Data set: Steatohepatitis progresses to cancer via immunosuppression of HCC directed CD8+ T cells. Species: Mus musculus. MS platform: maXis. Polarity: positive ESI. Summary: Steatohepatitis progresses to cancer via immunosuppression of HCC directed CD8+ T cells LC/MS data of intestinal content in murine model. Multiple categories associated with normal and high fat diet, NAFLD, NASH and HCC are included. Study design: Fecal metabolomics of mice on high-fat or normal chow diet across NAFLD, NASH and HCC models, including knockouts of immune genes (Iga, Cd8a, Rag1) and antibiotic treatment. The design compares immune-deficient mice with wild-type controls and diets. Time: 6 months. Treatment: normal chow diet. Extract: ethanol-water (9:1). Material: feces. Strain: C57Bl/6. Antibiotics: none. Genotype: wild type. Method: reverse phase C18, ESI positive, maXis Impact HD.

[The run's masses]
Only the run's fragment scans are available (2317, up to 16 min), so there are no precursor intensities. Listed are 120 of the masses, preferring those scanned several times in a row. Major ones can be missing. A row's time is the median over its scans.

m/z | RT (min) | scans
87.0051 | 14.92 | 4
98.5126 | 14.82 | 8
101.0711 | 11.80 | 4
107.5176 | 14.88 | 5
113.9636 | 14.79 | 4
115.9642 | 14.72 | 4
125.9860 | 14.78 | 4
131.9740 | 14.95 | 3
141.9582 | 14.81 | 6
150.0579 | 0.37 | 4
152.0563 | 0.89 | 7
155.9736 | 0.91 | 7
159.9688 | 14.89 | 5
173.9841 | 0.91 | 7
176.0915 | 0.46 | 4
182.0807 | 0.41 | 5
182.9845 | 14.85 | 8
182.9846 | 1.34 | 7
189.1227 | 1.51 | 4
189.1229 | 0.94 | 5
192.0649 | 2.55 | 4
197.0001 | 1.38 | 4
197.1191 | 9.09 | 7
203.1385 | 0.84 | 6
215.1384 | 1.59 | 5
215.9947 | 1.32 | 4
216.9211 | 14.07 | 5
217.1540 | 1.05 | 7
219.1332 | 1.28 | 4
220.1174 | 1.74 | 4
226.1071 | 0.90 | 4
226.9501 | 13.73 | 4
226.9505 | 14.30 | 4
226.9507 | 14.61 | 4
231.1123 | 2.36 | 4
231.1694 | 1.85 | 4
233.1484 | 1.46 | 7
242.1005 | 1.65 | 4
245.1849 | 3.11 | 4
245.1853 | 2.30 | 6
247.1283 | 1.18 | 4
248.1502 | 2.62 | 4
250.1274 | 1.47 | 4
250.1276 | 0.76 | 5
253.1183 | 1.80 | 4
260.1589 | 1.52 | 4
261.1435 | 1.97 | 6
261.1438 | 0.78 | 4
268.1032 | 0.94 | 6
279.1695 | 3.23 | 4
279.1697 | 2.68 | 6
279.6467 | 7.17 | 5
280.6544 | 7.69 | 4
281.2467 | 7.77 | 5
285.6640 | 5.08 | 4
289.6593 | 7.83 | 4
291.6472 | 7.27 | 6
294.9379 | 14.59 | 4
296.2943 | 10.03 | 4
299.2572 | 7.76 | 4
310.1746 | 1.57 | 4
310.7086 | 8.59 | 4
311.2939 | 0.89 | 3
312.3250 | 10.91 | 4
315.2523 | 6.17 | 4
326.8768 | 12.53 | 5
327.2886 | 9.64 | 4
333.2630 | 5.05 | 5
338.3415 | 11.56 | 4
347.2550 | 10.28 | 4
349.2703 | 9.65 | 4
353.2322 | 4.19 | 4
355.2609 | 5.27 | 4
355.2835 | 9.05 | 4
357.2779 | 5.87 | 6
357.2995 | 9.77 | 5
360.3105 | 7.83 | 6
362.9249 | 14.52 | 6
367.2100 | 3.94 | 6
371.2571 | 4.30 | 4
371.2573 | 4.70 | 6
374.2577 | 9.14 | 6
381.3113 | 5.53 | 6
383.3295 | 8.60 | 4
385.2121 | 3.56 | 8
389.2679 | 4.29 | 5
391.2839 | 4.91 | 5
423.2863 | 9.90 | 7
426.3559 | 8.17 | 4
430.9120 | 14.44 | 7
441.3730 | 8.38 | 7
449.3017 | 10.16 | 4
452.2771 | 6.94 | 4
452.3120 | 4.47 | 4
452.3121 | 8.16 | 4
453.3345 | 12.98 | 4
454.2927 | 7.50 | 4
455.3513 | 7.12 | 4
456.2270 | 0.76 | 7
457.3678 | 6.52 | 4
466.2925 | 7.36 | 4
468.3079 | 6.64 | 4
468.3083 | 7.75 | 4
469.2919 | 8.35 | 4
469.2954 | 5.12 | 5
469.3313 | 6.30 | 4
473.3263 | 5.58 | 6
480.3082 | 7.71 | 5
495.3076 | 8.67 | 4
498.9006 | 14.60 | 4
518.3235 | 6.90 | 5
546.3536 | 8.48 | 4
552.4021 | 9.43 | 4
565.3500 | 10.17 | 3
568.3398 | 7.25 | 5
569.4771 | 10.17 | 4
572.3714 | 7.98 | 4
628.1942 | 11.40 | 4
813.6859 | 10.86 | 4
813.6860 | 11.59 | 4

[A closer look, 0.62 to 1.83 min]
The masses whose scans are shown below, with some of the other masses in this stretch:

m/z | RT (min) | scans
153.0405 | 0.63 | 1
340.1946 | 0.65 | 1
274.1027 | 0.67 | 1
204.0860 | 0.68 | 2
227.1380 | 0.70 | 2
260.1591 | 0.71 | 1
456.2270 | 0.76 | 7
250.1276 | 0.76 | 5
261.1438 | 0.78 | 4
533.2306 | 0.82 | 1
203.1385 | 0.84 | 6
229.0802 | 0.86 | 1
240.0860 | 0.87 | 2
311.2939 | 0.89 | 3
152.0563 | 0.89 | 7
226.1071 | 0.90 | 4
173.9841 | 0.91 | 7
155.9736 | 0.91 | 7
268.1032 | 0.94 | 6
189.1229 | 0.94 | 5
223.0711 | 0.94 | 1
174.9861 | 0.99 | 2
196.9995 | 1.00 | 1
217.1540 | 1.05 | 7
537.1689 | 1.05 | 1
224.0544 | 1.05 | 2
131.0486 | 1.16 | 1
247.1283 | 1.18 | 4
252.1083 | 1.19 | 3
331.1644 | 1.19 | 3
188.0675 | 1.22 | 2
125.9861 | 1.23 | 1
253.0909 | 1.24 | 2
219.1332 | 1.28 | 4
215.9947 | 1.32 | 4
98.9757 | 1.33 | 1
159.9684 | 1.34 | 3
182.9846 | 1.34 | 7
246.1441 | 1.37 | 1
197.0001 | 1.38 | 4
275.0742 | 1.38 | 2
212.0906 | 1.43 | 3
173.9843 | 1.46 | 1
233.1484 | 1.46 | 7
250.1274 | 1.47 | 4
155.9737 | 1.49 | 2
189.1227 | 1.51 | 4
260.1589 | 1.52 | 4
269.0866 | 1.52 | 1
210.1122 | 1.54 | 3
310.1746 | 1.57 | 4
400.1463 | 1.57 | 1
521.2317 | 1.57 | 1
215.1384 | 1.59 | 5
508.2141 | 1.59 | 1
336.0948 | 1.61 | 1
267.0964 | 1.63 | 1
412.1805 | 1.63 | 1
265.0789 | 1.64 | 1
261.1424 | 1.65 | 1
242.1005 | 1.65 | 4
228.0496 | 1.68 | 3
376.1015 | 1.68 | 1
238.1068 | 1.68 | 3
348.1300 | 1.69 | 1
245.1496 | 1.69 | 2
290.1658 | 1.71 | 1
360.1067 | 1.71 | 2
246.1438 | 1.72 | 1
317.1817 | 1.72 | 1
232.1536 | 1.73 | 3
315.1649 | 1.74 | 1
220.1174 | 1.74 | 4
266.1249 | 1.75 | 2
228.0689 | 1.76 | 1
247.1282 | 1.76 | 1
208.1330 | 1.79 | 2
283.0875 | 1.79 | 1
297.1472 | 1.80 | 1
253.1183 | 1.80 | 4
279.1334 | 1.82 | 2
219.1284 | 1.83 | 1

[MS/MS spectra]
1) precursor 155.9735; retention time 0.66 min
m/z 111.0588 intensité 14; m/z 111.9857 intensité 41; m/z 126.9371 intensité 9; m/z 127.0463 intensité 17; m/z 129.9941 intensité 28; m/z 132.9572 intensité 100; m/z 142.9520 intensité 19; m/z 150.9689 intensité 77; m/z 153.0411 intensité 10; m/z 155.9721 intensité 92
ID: Reads as inorganic or metal-containing ion. (p = 0.80)

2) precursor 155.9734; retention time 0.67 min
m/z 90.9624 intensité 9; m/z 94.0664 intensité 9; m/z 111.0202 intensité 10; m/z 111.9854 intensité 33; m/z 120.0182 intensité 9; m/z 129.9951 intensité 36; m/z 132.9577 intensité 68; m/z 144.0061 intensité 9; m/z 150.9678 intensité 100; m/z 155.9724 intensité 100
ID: Reads as inorganic or metal-containing ion. (p = 0.80)

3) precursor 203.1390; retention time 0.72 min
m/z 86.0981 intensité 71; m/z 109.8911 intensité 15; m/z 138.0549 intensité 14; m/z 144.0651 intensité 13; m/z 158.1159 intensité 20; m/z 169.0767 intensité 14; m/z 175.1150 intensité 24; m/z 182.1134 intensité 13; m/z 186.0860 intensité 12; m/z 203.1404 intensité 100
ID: Neutral losses: C3H9N to 144.0651. By mass alone: 144.0651 C6H10NO3+.

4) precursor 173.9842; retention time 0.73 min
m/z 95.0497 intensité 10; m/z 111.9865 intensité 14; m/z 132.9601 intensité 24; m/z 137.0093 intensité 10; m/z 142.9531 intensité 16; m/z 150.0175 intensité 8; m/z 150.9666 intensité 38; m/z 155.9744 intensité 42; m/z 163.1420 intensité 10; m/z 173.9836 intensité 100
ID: Neutral losses: H2O to 155.9744.

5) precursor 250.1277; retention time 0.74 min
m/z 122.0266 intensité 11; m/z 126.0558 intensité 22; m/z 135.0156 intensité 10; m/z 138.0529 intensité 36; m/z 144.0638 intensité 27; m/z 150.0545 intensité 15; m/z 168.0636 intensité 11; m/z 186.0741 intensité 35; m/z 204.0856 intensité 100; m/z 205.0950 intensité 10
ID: [M+H]+ of C10H19NO6; best candidate, uncertain: CCOC1OC(CO)C(O)C(O)C1NC(C)=O. (p = 0.55). Class: Organooxygen compounds.
Possible structures for C10H19NO6 [M+H]+ (probability): 55% CCOC1OC(CO)C(O)C(O)C1NC(C)=O; 45% none of these
Annotated peaks: 204.0856 = C8H14NO5+; 150.0545 = C8H8NO2+; 126.0558 = C6H8NO2+

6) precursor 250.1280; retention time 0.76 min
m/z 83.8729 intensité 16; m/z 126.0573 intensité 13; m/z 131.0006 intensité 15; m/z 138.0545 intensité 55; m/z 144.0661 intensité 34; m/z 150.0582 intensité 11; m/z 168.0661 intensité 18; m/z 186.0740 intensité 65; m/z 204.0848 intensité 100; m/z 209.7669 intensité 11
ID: Ion C10H20NO6+, likely [M+H]+ of C10H19NO6; structure open.

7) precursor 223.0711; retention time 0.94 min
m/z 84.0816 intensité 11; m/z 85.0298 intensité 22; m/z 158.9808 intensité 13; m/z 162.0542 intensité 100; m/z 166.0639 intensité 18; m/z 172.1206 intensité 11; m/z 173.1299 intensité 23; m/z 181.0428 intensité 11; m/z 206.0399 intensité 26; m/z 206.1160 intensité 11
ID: Best ion formula, uncertain: C10H11N2O4+.

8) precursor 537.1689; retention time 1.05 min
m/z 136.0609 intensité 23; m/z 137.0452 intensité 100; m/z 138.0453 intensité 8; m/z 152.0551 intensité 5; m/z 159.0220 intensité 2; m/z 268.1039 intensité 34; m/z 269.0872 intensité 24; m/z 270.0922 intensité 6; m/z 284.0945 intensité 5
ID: The ion is C20H25N8O10+. (p = 0.91). Class: Purine nucleosides.
Annotated peaks: 152.0551 = C4H10NO5+

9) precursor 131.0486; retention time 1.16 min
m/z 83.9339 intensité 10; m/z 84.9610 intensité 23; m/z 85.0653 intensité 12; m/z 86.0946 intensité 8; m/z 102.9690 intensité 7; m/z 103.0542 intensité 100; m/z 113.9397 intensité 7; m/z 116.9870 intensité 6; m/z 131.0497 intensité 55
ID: The ion is C9H7O+. (p = 1.00).
Annotated peaks: 131.0497 = precursor; 103.0542 = C8H7+

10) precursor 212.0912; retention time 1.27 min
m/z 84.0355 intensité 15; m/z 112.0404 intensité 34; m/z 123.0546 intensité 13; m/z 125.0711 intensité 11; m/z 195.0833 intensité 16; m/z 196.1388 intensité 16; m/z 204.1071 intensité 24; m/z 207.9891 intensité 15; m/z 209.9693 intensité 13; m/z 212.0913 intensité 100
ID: Best ion formula, uncertain: C10H14NO4+.

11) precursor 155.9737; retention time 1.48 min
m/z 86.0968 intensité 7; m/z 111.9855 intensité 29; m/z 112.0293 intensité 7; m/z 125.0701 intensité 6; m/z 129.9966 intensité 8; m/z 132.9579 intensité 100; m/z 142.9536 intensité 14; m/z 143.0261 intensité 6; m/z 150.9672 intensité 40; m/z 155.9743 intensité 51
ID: Reads as inorganic or metal-containing ion. (p = 0.80)

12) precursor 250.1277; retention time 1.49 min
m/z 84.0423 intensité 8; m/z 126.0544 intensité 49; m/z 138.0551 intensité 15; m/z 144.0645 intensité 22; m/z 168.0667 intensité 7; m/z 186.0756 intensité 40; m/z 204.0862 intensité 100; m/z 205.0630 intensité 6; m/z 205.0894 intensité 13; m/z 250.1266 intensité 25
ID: [M+H]+ of C10H19NO6; best candidate, uncertain: CCOC1OC(CO)C(O)C(O)C1NC(C)=O. (p = 0.60). Class: Organooxygen compounds.
Possible structures for C10H19NO6 [M+H]+ (probability): 60% CCOC1OC(CO)C(O)C(O)C1NC(C)=O; 40% none of these
Annotated peaks: 250.1266 = precursor; 204.0862 = C8H14NO5+; 186.0756 = C8H12NO4+; 144.0645 = C6H10NO3+; 138.0551 = C7H8NO2+; 126.0544 = C6H8NO2+

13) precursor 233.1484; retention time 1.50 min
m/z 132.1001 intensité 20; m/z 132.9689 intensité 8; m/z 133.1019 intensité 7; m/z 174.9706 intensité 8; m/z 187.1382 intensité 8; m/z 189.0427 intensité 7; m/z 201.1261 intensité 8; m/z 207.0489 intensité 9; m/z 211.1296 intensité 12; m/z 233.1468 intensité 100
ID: No annotation.

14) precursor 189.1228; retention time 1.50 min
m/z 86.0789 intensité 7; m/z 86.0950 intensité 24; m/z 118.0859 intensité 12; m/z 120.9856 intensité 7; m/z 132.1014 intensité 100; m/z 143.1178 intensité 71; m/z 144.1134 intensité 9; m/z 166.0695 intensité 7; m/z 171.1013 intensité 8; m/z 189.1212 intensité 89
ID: Neutral losses: CH2O2 to 143.1178. Ranked ion formulas (unconfirmed): C8H17N2O3+, score 0.61. Top candidate: [M+H]+ of C8H16N2O3. Under C8H17N2O3+: peaks explained: 143.1178 C7H15N2O+, 132.1014 C6H14NO2+, 118.0859 C5H12NO2+. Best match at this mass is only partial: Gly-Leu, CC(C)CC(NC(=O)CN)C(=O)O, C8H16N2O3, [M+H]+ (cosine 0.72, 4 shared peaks).

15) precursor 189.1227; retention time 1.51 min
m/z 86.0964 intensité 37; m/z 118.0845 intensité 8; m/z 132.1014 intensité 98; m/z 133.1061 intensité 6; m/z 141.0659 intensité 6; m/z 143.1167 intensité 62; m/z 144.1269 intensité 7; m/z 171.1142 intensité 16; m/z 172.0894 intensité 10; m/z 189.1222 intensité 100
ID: Ion C8H17N2O3+, likely [M+H]+ of C8H16N2O3; structure open. (p = 0.91). Class: Carboxylic acids and derivatives. A better scan would help confirm this.
Possible structures for C8H16N2O3 [M+H]+ (probability): 14% Gly-Ile, CCC(C)C(NC(=O)CN)C(=O)O; 11% Gly-Leu, CC(C)CC(NC(=O)CN)C(=O)O; 75% none of these
Annotated peaks: 189.1222 = precursor; 143.1167 = C7H15N2O+; 141.0659 = C6H9N2O2+; 132.1014 = C6H14NO2+; 86.0964 = C5H12N+

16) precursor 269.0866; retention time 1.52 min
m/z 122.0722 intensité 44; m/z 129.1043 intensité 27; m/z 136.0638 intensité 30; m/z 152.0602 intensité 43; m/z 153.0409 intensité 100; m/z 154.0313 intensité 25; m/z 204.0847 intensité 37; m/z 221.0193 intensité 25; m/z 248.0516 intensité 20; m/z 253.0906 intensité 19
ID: Unknown.

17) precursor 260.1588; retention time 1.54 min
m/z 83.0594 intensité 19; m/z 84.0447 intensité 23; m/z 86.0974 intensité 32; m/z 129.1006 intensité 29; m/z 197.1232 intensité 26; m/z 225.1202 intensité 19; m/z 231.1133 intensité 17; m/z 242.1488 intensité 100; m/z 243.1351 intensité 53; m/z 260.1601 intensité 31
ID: Best ion formula, uncertain: C11H22N3O4+.

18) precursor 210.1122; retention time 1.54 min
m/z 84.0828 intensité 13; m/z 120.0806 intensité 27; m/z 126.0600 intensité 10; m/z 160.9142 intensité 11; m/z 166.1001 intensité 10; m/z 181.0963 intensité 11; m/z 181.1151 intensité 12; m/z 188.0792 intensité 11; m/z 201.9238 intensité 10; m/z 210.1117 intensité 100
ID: Ion C11H16NO3+, likely [M+H]+ of C11H15NO3; structure open.

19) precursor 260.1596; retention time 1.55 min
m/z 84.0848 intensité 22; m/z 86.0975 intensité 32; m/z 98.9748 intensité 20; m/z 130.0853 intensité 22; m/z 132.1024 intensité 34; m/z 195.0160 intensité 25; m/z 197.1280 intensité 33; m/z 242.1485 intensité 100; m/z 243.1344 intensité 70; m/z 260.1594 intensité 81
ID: The ion is C11H22N3O4+.

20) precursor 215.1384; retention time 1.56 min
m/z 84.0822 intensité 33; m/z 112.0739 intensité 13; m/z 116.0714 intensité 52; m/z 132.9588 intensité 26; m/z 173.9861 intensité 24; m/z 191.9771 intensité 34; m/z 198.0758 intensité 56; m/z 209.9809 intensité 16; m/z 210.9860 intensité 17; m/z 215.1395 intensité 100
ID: The ion is C10H19N2O3+. A better scan would help confirm this.

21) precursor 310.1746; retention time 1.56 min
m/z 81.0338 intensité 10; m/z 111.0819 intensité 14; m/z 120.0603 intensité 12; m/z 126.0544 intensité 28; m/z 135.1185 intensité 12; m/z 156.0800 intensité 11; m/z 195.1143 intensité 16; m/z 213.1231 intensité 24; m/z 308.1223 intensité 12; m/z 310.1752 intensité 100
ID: The ion is C15H24N3O4+. A better scan would help confirm this.

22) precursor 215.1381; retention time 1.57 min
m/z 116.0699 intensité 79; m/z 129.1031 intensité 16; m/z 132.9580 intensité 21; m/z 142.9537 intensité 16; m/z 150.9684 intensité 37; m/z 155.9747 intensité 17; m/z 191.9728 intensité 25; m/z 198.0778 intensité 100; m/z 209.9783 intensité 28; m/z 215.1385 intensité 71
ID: The ion is C10H19N2O3+. A better scan would help confirm this. Much of the strong signal is not assigned to this ion.

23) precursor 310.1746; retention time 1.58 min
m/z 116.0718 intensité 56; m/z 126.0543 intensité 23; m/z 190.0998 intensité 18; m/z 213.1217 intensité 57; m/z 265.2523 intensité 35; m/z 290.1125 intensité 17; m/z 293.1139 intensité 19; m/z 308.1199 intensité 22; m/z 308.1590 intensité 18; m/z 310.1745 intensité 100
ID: The ion is C15H24N3O4+. A better scan would help confirm this.

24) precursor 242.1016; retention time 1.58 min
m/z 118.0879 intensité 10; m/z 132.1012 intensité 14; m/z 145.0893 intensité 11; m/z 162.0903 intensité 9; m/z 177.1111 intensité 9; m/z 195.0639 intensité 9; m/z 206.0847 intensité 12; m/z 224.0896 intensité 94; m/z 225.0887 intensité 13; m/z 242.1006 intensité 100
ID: Ion C11H16NO5+, likely [M+H]+ of C11H15NO5; structure open.

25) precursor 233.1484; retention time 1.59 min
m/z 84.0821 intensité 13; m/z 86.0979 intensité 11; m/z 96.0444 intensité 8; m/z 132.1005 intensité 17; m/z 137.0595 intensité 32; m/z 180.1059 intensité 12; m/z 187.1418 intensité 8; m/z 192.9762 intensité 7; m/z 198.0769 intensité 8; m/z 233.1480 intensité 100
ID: The ion is C10H21N2O4+. A better scan would help confirm this.

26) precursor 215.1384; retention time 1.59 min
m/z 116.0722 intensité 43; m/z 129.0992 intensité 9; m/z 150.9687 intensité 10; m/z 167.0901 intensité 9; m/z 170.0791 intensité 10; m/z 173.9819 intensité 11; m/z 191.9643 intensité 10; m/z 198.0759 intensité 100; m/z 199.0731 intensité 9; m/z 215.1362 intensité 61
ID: No confident match or formula.

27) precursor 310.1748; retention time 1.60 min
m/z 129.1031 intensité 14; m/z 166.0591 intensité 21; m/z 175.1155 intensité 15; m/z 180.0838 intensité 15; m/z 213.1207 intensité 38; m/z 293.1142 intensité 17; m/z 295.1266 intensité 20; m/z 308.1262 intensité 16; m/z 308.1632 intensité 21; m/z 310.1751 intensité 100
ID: The ion is C15H24N3O4+. A better scan would help confirm this.

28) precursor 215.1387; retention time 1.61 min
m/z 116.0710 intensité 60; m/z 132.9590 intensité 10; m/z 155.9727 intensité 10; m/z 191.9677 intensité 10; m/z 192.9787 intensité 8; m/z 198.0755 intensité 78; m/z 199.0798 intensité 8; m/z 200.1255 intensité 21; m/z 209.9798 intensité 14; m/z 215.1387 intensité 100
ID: Best ion formula, uncertain: C10H19N2O3+. A better scan would help confirm this.

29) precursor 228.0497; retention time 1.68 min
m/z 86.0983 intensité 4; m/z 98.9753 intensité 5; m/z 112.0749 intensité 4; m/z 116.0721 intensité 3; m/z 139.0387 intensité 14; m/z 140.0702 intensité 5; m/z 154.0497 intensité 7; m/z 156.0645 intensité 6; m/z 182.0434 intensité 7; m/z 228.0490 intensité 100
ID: Ion C9H10NO6+, likely [M+H]+ of C9H9NO6; structure open. (p = 0.78).
Possible structures for C9H9NO6 [M+H]+ (probability): 31% Stizolobic acid, NC(Cc1cc(C(=O)O)oc(=O)c1)C(=O)O; 27% 2-amino-3-(2-formyloxy-6-oxopyran-4-yl)propanoic acid, NC(Cc1cc(OC=O)oc(=O)c1)C(=O)O; 42% none of these
Annotated peaks: 228.0490 = precursor; 182.0434 = C8H8NO4+; 156.0645 = C7H10NO3+; 154.0497 = C7H8NO3+; 140.0702 = C7H10NO2+; 139.0387 = C7H7O3+; 112.0749 = C6H10NO+

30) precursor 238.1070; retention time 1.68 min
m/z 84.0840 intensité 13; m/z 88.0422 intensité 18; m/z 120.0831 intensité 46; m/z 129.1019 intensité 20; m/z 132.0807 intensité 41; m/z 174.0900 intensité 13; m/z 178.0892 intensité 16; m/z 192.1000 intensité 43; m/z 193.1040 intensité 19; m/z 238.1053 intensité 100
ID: Ion C12H16NO4+, likely [M+H]+ of C12H15NO4; structure open.

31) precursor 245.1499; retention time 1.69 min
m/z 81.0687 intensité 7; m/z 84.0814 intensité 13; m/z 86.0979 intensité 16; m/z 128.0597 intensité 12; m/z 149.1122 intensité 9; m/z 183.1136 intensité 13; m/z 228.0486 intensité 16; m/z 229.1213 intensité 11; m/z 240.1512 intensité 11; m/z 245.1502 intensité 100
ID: Best ion formula, uncertain: C11H21N2O4+. The call may need more than this one scan.

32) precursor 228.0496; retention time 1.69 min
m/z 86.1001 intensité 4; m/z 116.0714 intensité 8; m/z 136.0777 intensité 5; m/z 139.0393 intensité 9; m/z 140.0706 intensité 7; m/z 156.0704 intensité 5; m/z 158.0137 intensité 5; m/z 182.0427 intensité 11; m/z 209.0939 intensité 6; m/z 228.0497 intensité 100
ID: The ion is C9H10NO6+.

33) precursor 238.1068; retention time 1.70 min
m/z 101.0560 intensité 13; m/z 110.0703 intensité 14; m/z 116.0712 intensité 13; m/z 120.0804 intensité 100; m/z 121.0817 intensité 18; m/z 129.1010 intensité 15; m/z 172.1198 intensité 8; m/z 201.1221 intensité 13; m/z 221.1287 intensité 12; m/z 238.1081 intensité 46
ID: Ion C12H16NO4+, likely [M+H]+ of C12H15NO4; structure open. (p = 0.84). Class: Carboxylic acids and derivatives.
Possible structures for C12H15NO4 [M+H]+ (probability): 7% 2-[(2-methoxyacetyl)amino]-3-phenylpropanoic acid, COCC(=O)NC(Cc1ccccc1)C(=O)O; 4% 2-(ethoxycarbonylamino)-3-phenylpropanoic acid, CCOC(=O)NC(Cc1ccccc1)C(=O)O; 89% none of these
Annotated peaks: 238.1081 = precursor; 120.0804 = C8H10N+; 116.0712 = C5H10NO2+

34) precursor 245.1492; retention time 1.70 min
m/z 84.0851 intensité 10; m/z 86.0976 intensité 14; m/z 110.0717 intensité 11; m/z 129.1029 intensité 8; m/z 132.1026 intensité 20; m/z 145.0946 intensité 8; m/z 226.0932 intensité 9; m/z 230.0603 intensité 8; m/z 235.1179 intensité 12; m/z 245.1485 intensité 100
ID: Best ion formula, uncertain: C11H21N2O4+.

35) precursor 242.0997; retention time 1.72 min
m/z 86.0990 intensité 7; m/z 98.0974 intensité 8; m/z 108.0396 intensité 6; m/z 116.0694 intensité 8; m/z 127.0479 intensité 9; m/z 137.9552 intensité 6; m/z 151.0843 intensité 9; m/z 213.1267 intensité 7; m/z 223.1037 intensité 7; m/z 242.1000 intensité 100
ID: The ion is C9H17NNaO5+. This ion alone may not settle the call.

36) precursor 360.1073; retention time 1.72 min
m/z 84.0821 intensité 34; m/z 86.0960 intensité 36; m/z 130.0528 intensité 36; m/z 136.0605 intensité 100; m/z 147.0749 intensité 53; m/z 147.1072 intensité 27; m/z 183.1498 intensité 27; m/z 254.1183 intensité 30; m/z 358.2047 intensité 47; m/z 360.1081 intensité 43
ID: Best ion formula, uncertain: C12H19N5O6P+. A better scan would help confirm this.

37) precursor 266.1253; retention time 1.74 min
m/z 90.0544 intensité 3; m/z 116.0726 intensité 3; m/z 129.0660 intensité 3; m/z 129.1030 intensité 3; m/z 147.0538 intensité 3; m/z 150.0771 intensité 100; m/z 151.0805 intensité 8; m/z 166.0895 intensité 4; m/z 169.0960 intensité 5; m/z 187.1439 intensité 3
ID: Best ion formula, uncertain: C11H16N5O3+. A better scan would help confirm this. (p = 0.70).
Possible structures for C11H15N5O3 [M+H]+ (probability): 19% N6-Methyl-deoxyadenosine, CNc1ncnc2c1ncn2C1CC(O)C(CO)O1; 6% 2-(hydroxymethyl)-5-(6-imino-1-methylpurin-9-yl)oxolan-3-ol, Cn1cnc2c(ncn2C2CC(O)C(CO)O2)c1=N; 5% 2-(hydroxymethyl)-5-(6-imino-3-methylpurin-9-yl)oxolan-3-ol, Cn1cnc(=N)c2ncn(C3CC(O)C(CO)O3)c21; 70% none of these
Annotated peaks: 169.0960 = C8H13N2O2+; 150.0771 = C6H8N5+

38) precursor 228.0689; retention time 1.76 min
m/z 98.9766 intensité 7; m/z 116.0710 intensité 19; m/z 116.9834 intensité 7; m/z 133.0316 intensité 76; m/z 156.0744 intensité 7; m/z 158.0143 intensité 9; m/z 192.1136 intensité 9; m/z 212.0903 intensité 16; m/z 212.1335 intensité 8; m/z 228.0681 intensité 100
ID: Best ion formula, uncertain: C10H14NO3S+. The call may need more than this one scan. (p = 0.63).
Possible structures for C10H14NO3S [M]+ (probability): 11% CSCCC(C(=O)O)[n+]1cccc(O)c1 (in silico); 89% none of these
Annotated peaks: 228.0681 = precursor; 133.0316 = C5H9O2S+; 116.0710 = C5H10NO2+

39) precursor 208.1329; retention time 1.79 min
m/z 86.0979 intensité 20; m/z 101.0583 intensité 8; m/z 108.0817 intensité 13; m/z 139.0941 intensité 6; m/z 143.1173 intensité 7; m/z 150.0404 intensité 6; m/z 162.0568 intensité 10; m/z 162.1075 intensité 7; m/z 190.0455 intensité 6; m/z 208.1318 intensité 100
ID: Best ion formula, uncertain: C12H18NO2+.

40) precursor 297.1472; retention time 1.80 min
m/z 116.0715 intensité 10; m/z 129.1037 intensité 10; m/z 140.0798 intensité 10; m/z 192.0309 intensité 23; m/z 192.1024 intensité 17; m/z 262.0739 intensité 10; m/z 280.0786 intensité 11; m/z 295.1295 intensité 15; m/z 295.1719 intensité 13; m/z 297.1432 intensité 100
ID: By mass alone: 116.0715 C5H10NO2+.

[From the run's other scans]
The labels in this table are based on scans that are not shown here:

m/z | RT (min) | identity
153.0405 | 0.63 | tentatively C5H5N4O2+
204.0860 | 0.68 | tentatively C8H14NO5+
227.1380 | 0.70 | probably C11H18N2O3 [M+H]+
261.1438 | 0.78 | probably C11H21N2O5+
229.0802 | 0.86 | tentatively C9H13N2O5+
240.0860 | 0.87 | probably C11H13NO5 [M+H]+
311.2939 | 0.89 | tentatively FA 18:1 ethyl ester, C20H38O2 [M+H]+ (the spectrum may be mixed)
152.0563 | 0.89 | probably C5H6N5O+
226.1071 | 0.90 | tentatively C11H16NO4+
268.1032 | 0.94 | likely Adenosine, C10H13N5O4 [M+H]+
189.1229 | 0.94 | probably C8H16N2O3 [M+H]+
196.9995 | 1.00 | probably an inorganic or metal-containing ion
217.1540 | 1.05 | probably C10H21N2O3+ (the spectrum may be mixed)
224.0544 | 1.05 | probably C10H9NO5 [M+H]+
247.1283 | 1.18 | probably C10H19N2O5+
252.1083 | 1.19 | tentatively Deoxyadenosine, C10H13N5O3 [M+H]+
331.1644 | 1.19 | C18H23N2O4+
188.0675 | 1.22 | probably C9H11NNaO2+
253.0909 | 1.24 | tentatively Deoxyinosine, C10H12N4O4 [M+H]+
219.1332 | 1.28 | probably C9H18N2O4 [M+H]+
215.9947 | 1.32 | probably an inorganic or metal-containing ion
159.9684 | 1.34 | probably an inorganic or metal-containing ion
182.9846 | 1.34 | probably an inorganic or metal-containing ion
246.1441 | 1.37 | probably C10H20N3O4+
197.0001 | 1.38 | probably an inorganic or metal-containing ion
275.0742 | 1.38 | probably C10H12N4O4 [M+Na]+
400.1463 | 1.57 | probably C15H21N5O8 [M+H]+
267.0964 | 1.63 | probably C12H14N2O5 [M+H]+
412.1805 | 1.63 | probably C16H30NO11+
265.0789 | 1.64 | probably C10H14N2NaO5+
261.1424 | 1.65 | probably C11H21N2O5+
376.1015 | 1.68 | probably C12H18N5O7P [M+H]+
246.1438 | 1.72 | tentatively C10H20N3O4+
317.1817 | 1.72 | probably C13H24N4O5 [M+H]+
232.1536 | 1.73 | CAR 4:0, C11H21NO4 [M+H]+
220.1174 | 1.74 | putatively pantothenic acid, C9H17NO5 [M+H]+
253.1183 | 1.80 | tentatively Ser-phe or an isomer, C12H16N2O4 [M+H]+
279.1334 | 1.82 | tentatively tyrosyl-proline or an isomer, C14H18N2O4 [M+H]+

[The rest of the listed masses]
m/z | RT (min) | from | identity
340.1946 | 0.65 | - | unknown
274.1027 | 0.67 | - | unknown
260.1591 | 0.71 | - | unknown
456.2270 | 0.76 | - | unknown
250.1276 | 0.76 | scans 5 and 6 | tentatively CCOC1OC(CO)C(O)C(O)C1NC(C)=O, C10H19NO6 [M+H]+
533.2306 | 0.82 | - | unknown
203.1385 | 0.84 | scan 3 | unknown
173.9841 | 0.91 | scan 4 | unknown
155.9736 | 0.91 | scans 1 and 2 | probably an inorganic or metal-containing ion
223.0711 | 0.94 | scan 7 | tentatively C10H11N2O4+
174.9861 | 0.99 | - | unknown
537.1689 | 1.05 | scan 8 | C20H25N8O10+
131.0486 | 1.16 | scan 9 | C9H7O+
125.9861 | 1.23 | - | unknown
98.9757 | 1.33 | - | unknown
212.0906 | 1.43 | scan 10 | tentatively C10H14NO4+
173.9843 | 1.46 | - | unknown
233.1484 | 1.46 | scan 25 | probably C10H21N2O4+
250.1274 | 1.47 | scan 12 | tentatively CCOC1OC(CO)C(O)C(O)C1NC(C)=O, C10H19NO6 [M+H]+
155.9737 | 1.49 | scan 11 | probably an inorganic or metal-containing ion
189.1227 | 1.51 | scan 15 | probably C8H16N2O3 [M+H]+
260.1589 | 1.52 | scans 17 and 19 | tentatively C11H22N3O4+
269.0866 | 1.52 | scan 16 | unknown
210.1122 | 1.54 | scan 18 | probably C11H15NO3 [M+H]+
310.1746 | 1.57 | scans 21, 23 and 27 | probably C15H24N3O4+
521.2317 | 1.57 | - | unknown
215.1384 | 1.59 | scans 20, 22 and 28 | probably C10H19N2O3+
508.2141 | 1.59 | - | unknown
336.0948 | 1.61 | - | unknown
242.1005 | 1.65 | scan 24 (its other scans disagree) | probably C11H15NO5 [M+H]+
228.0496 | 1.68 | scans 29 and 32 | probably C9H9NO6 [M+H]+
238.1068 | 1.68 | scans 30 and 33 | probably C12H15NO4 [M+H]+
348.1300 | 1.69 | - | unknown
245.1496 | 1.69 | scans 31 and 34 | tentatively C11H21N2O4+
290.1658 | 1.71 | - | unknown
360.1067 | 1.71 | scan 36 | tentatively C12H19N5O6P+
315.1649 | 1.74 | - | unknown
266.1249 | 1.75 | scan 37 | tentatively C11H16N5O3+
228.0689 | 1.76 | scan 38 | tentatively C10H14NO3S+
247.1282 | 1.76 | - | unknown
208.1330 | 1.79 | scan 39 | tentatively C12H18NO2+
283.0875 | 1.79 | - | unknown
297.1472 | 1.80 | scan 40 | unknown
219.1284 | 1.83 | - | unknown